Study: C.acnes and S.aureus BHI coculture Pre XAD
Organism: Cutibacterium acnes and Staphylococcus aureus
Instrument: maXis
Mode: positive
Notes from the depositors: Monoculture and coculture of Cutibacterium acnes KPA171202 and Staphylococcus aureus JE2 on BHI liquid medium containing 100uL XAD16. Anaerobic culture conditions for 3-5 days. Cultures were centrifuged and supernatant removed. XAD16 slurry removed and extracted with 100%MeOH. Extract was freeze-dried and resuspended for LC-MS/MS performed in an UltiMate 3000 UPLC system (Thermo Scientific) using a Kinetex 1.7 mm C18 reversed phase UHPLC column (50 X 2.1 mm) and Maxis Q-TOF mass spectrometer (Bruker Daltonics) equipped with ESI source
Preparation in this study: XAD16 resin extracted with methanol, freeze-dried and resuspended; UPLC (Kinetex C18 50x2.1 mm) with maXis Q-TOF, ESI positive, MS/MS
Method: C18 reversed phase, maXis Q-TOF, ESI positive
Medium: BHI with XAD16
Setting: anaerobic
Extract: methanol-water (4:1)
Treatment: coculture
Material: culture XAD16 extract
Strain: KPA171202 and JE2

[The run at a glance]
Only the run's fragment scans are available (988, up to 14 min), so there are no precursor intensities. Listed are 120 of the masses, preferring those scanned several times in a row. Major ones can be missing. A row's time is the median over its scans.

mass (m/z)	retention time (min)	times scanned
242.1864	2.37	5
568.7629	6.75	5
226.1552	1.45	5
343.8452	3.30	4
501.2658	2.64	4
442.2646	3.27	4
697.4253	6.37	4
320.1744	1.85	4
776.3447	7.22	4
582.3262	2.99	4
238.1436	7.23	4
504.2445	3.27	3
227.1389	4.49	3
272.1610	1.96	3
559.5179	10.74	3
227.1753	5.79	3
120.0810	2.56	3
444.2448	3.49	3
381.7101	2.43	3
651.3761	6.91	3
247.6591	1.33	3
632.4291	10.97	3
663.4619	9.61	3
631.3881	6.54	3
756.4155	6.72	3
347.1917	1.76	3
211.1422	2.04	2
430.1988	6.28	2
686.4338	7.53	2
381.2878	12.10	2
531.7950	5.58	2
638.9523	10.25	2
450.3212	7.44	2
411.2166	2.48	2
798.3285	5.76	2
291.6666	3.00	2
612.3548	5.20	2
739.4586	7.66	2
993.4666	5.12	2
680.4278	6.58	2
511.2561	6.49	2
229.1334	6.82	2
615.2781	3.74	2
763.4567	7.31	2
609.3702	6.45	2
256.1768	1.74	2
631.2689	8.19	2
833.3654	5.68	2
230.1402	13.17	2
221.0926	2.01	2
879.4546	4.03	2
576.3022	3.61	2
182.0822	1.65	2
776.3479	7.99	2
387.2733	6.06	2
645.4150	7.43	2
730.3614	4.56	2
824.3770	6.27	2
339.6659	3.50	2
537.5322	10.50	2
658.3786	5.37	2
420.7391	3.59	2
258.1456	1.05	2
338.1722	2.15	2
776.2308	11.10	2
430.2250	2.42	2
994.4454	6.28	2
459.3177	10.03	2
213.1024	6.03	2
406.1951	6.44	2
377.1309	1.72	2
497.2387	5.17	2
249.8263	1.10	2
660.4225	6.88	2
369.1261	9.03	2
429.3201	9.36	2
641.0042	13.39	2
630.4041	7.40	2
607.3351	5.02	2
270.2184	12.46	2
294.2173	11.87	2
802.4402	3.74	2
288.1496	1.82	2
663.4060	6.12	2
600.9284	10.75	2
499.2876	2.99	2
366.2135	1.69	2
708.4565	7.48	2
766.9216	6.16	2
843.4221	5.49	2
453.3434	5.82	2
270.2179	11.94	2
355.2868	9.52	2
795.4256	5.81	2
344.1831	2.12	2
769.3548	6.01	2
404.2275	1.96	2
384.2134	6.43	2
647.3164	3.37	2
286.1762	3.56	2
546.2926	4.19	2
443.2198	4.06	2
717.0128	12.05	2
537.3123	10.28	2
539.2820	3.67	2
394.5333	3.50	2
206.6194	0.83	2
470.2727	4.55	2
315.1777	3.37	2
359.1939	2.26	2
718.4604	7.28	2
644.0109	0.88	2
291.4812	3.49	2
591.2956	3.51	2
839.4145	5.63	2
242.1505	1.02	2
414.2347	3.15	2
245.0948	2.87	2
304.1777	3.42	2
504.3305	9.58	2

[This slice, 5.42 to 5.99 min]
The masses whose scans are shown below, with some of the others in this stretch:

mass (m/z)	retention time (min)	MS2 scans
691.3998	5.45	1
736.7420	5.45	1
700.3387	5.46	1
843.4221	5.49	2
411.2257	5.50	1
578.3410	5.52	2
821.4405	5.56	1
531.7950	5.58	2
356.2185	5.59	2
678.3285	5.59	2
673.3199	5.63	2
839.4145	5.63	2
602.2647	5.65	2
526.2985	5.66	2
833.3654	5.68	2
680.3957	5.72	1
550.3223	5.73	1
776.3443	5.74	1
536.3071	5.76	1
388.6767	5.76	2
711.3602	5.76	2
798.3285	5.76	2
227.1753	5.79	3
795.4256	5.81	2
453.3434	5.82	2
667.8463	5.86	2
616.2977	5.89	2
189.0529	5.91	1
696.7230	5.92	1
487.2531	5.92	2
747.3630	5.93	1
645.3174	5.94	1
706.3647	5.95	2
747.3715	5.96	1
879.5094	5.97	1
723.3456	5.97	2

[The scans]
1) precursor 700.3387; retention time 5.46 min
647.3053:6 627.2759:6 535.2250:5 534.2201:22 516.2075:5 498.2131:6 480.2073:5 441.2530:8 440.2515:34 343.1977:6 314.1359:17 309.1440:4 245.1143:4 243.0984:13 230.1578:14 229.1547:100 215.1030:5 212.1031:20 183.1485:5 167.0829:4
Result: Best formula C38H43F2N7O4 as [M+H]+; not identified further.
Peaks: 627.2759: C36H37F2N4O4+ (loss of C2H7N3); 516.2075: C30H28F2N3O3+; 498.2131: C28H28N5O4+; 343.1977: C21H25F2N2+; 309.1440: C21H19F2+; 229.1547: C11H21N2O3+; 183.1485: C10H19N2O+; 167.0829: C5H12FN2O3+

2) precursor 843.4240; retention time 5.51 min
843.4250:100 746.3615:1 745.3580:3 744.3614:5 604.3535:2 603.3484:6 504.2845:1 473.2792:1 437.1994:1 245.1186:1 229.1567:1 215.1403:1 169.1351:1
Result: Ion formula probably C38H60N8NaO12+. This ion alone may not settle the call. (p = 0.73).
Peaks: 843.4250: C38H60N8NaO12+ (precursor); 745.3580: C33H52N7NaO11+•; 229.1567: C14H22NaO+; 215.1403: C13H20NaO+

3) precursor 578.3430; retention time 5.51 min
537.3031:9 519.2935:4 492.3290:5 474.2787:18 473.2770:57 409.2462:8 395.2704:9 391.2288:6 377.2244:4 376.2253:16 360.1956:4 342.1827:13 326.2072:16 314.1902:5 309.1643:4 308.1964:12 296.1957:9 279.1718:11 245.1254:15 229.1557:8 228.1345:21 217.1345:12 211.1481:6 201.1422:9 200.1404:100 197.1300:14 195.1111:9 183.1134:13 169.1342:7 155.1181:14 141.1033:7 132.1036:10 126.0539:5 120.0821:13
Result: Low-mass fragments fit 169.1342 C9H17N2O+, 155.1181 C8H15N2O+.

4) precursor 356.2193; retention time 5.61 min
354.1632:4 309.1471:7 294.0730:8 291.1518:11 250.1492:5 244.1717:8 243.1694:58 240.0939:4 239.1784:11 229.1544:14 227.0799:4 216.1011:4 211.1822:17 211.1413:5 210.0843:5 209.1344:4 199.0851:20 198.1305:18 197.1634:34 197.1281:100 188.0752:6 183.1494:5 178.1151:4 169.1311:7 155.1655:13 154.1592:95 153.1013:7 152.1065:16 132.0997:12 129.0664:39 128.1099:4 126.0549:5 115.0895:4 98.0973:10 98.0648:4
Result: Low-mass fragments fit 154.1592 C10H20N+, 98.0973 C6H12N+.

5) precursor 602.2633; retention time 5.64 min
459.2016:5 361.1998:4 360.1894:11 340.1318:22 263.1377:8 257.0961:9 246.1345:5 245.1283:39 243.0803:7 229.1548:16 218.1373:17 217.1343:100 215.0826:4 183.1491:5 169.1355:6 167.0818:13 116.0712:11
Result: Likely formula C29H39N5O7S ([M+H]+, ion C29H40N5O7S+). (p = 0.95).
Peaks: 459.2016: C26H27N4O4+; 340.1318: C15H22N3O4S+; 245.1283: C14H17N2O2+; 229.1548: C11H21N2O3+; 217.1343: C13H17N2O+; 183.1491: C10H19N2O+; 167.0818: C8H11N2O2+; 116.0712: C5H10NO2+
Possible structures for C29H39N5O7S [M+H]+ (probability): 0.22 CSCCC(NC(=O)C1CCC(=O)N1)C(=O)N1CCCC1C(=O)NC(Cc1ccccc1)C(=O)N1CCCC1C(=O)O (in silico); 0.78 not listed

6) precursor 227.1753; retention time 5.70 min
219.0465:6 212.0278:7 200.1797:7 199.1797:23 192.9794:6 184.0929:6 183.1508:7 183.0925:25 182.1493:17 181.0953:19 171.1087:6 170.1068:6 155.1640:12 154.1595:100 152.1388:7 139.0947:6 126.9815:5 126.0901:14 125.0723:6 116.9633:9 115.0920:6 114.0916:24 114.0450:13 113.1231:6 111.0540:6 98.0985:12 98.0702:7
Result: Ion formula probably C12H23N2O2+. This spectrum alone may not be enough to confirm it. (p = 0.84).
Peaks: 199.1797: C11H23N2O+ (loss of CO); 154.1595: C10H20N+ (loss of C2H3NO2); 114.0916: C6H12NO+
Possible structures for C12H22N2O2 [M+H]+ (probability): 0.35 Cyclo(L-leucyl-leucyl), CC(C)CC1NC(=O)C(CC(C)C)NC1=O; 0.04 Cyclo-(Leu-Ile), CCC(C)C1N=C(O)C(CC(C)C)N=C1O; 0.03 cyclo(L-isoleucyl-isoleucyl), CCC(C)C1NC(=O)C(C(C)CC)NC1=O; 0.58 not listed

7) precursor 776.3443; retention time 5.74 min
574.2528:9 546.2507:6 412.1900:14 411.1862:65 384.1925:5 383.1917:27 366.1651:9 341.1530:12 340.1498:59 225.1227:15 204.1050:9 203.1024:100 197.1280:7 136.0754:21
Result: Likely formula C35H49N7O13 ([M+H]+, ion C35H50N7O13+). (p = 0.96). Class: Polypeptides.
Peaks: 366.1651: C17H24N3O6+; 225.1227: C11H17N2O3+; 203.1024: C8H15N2O4+; 197.1280: C10H17N2O2+; 136.0754: C8H10NO+
Possible structures for C35H49N7O13 [M+H]+ (probability): 0.10 CC(C)CC(NC(=O)C1CCC(=O)N1)C(=O)NC(CC(=O)O)C(=O)NC(C)C(=O)NC(Cc1ccc(O)cc1)C(=O)N1CCCC1C(=O)NC(CO)C(=O)O (in silico); 0.90 not listed

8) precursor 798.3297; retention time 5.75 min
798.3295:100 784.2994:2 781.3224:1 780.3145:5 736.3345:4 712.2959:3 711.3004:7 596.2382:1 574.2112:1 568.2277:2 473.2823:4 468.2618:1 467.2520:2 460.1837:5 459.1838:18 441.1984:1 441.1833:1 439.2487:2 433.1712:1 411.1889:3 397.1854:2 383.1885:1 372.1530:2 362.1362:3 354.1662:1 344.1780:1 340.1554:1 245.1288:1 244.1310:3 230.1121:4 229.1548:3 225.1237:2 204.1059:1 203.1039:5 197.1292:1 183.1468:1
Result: Appears at about the same time as scan 7, and the two masses fit one molecule, C35H49N7O13, as [M+H]+ there and [M+Na]+ here. That would make the ion C35H49N7NaO13+.
Peaks: 798.3295: C35H49N7NaO13+ (precursor); 780.3145: C35H47N7NaO12+ (loss of H2O); 712.2959: C33H42N7O11+; 711.3004: C34H43N6O11+; 229.1548: C11H21N2O3+; 225.1237: C11H17N2O3+; 183.1468: C8H20N2NaO+

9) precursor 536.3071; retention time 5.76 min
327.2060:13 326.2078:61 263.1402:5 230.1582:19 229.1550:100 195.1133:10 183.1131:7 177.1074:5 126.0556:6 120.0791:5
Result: Likely formula C26H41N5O7 ([M+H]+, ion C26H42N5O7+). (p = 0.96). Class: Polypeptides.
Peaks: 327.2060: C20H27N2O2+; 326.2078: C16H28N3O4+; 263.1402: C14H19N2O3+; 229.1550: C11H21N2O3+; 195.1133: C10H15N2O2+; 183.1131: C9H15N2O2+; 126.0556: C6H8NO2+
Possible structures for C26H41N5O7 [M+H]+ (probability): 0.10 CCC(C)C(NC(=O)C1CCCN1C(=O)C1CCCN1C(=O)C(NC(=O)C1CCC(=O)N1)C(C)C)C(=O)O (in silico); 0.06 CC(C)CC(NC(=O)C1CCCN1C(=O)C1CCCN1C(=O)C(NC(=O)C1CCC(=O)N1)C(C)C)C(=O)O (in silico); 0.84 not listed

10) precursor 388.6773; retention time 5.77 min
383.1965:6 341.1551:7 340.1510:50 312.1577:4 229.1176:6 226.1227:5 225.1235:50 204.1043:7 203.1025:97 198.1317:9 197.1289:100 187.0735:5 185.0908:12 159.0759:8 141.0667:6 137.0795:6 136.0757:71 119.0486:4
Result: Low-mass fragments fit 159.0759 C6H11N2O3+, 136.0757 C8H10NO+. Often a marker: 136.0757 (tyrosine immonium); isomers are possible.

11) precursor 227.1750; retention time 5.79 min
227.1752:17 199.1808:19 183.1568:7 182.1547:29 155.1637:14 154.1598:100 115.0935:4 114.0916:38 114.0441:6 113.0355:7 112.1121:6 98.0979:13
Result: Likely formula C12H22N2O2 ([M+H]+, ion C12H23N2O2+). (p = 0.98). Class: Carboxylic acids and derivatives.
Peaks: 227.1752: C12H23N2O2+ (precursor); 199.1808: C11H23N2O+ (loss of CO); 182.1547: C11H20NO+ (loss of CH3NO); 154.1598: C10H20N+ (loss of C2H3NO2); 114.0916: C6H12NO+; 113.0355: C4H5N2O2+; 112.1121: C7H14N+
Possible structures for C12H22N2O2 [M+H]+ (probability): 0.49 Cyclo(L-leucyl-leucyl), CC(C)CC1NC(=O)C(CC(C)C)NC1=O; 0.06 Cyclo-(Leu-Ile), CCC(C)C1N=C(O)C(CC(C)C)N=C1O; 0.05 cyclo(L-isoleucyl-isoleucyl), CCC(C)C1NC(=O)C(C(C)CC)NC1=O; 0.40 not listed

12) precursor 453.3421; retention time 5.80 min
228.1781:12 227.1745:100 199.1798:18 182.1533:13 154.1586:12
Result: Comes out with scan 11, and together they fit one molecule, C12H22N2O2, as [M+H]+ there and [2M+H]+ here. So this ion is probably C24H45N4O4+.
Peaks: 227.1745: C12H23N2O2+; 199.1798: C11H23N2O+; 182.1533: C11H20NO+; 154.1586: C10H20N+

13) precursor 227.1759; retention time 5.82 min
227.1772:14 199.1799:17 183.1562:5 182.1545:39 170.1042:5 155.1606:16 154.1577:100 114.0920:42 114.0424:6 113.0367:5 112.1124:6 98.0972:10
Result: Likely formula C12H22N2O2 ([M+H]+, ion C12H23N2O2+).

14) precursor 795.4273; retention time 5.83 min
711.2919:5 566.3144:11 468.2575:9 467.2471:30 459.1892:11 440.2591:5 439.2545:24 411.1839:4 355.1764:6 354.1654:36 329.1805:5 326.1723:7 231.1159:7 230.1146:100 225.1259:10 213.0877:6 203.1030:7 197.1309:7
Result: Likely formula C36H58N8O12 ([M+H]+, ion C36H59N8O12+). (p = 0.79).
Possible structures for C36H58N8O12 [M+H]+ (probability): 0.08 CCC(C)C(NC(=O)C(CCC(=O)O)NC(=O)C(CC(C)C)NC(=O)C1CCC(=O)N1)C(=O)NC(C(=O)N1CCCC1C(=O)NC(CC(N)=O)C(=O)O)C(C)C (in silico); 0.03 CCC(C)C(NC(=O)C1CCC(=O)N1)C(=O)NC(CCC(=O)O)C(=O)NC(C(=O)NC(C(=O)N1CCCC1C(=O)NC(CC(N)=O)C(=O)O)C(C)C)C(C)CC (in silico); 0.89 not listed

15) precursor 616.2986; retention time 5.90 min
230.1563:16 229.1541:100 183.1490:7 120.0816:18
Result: Likely formula C30H41N5O9 ([M+H]+, ion C30H42N5O9+). (p = 0.80).
Peaks: 229.1541: C11H21N2O3+; 183.1490: C10H19N2O+; 120.0816: C8H10N+
Possible structures for C30H41N5O9 [M+H]+ (probability): 0.07 CCC(C)C(NC(=O)C1CCCN1C(=O)C(Cc1ccccc1)NC(=O)C(CCC(=O)O)NC(=O)C1CCC(=O)N1)C(=O)O (in silico); 0.04 CC(C)CC(NC(=O)C1CCCN1C(=O)C(Cc1ccccc1)NC(=O)C(CCC(=O)O)NC(=O)C1CCC(=O)N1)C(=O)O (in silico); 0.89 not listed

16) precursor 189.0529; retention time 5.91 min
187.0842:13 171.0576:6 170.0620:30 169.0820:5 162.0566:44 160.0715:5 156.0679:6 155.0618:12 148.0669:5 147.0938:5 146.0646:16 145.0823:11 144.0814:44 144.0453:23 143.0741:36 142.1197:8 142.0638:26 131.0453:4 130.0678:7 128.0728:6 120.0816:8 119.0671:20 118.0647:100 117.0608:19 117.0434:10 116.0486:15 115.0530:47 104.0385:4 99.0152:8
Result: Precursor loses C2H2O3 to 115.0530.

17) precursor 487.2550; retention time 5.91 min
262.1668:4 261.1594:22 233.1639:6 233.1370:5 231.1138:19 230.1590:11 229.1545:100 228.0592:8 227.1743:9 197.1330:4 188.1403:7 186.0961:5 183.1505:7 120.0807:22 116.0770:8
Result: Likely formula C25H34N4O6 ([M+H]+, ion C25H35N4O6+). (p = 0.85).
Peaks: 261.1594: C15H21N2O2+; 233.1639: C14H21N2O+; 231.1138: C13H15N2O2+; 229.1545: C11H21N2O3+; 227.1743: C12H23N2O2+; 197.1330: C15H17+; 120.0807: C8H10N+
Possible structures for C25H34N4O6 [M+H]+ (probability): 0.08 CC(C)CC(NC(=O)C1CCCN1C(=O)C(Cc1ccccc1)NC(=O)C1CCC(=O)N1)C(=O)O (in silico); 0.08 CCC(C)C(NC(=O)C1CCCN1C(=O)C(Cc1ccccc1)NC(=O)C1CCC(=O)N1)C(=O)O (in silico); 0.84 not listed

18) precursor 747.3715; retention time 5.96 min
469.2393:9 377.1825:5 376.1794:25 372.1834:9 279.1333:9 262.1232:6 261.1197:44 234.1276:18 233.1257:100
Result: Likely formula C39H50N6O9 ([M+H]+, ion C39H51N6O9+). (p = 0.91). Class: Polypeptides.
Peaks: 376.1794: C26H22N3+; 279.1333: C14H19N2O4+; 261.1197: C9H17N4O5+

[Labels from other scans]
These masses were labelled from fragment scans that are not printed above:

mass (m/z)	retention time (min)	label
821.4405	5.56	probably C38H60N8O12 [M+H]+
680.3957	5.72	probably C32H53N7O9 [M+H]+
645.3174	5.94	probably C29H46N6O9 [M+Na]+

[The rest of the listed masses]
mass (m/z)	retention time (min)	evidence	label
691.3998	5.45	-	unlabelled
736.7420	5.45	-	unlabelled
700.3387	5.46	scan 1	probably C38H43F2N7O4 [M+H]+
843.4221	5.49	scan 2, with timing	probably [M+Na]+ of the molecule that gives 821.4405 (C38H60N8O12)
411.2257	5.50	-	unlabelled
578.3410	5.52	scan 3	unlabelled
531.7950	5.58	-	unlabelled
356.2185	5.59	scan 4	unlabelled
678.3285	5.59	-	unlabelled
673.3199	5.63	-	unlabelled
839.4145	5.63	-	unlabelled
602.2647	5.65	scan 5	probably C29H39N5O7S [M+H]+
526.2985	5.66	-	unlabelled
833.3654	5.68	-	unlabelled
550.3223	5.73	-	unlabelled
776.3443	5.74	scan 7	probably C35H49N7O13 [M+H]+
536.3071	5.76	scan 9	probably C26H41N5O7 [M+H]+
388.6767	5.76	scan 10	unlabelled
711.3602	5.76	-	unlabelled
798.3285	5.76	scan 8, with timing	probably [M+Na]+ of the molecule that gives 776.3443 (C35H49N7O13)
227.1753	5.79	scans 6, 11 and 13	probably C12H22N2O2 [M+H]+
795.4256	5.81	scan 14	probably C36H58N8O12 [M+H]+
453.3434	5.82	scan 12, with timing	probably [2M+H]+ of the molecule that gives 227.1753 (C12H22N2O2)
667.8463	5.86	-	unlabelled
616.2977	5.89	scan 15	probably C30H41N5O9 [M+H]+
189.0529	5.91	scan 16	unlabelled
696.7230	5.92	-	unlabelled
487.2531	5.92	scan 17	probably C25H34N4O6 [M+H]+
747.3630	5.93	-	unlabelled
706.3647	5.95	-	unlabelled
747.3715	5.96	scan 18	probably C39H50N6O9 [M+H]+
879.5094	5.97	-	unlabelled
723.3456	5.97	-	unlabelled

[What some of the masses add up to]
- At 5.56 min, 2 masses probably come from one molecule, C38H60N8O12: 821.4405 [M+H]+ and 843.4221 [M+Na]+.
- At 5.74 min, 2 masses probably come from one molecule, C35H49N7O13: 776.3443 [M+H]+ and 798.3285 [M+Na]+.
- At 5.79 min, 2 masses probably come from one molecule, C12H22N2O2: 227.1753 [M+H]+ and 453.3434 [2M+H]+.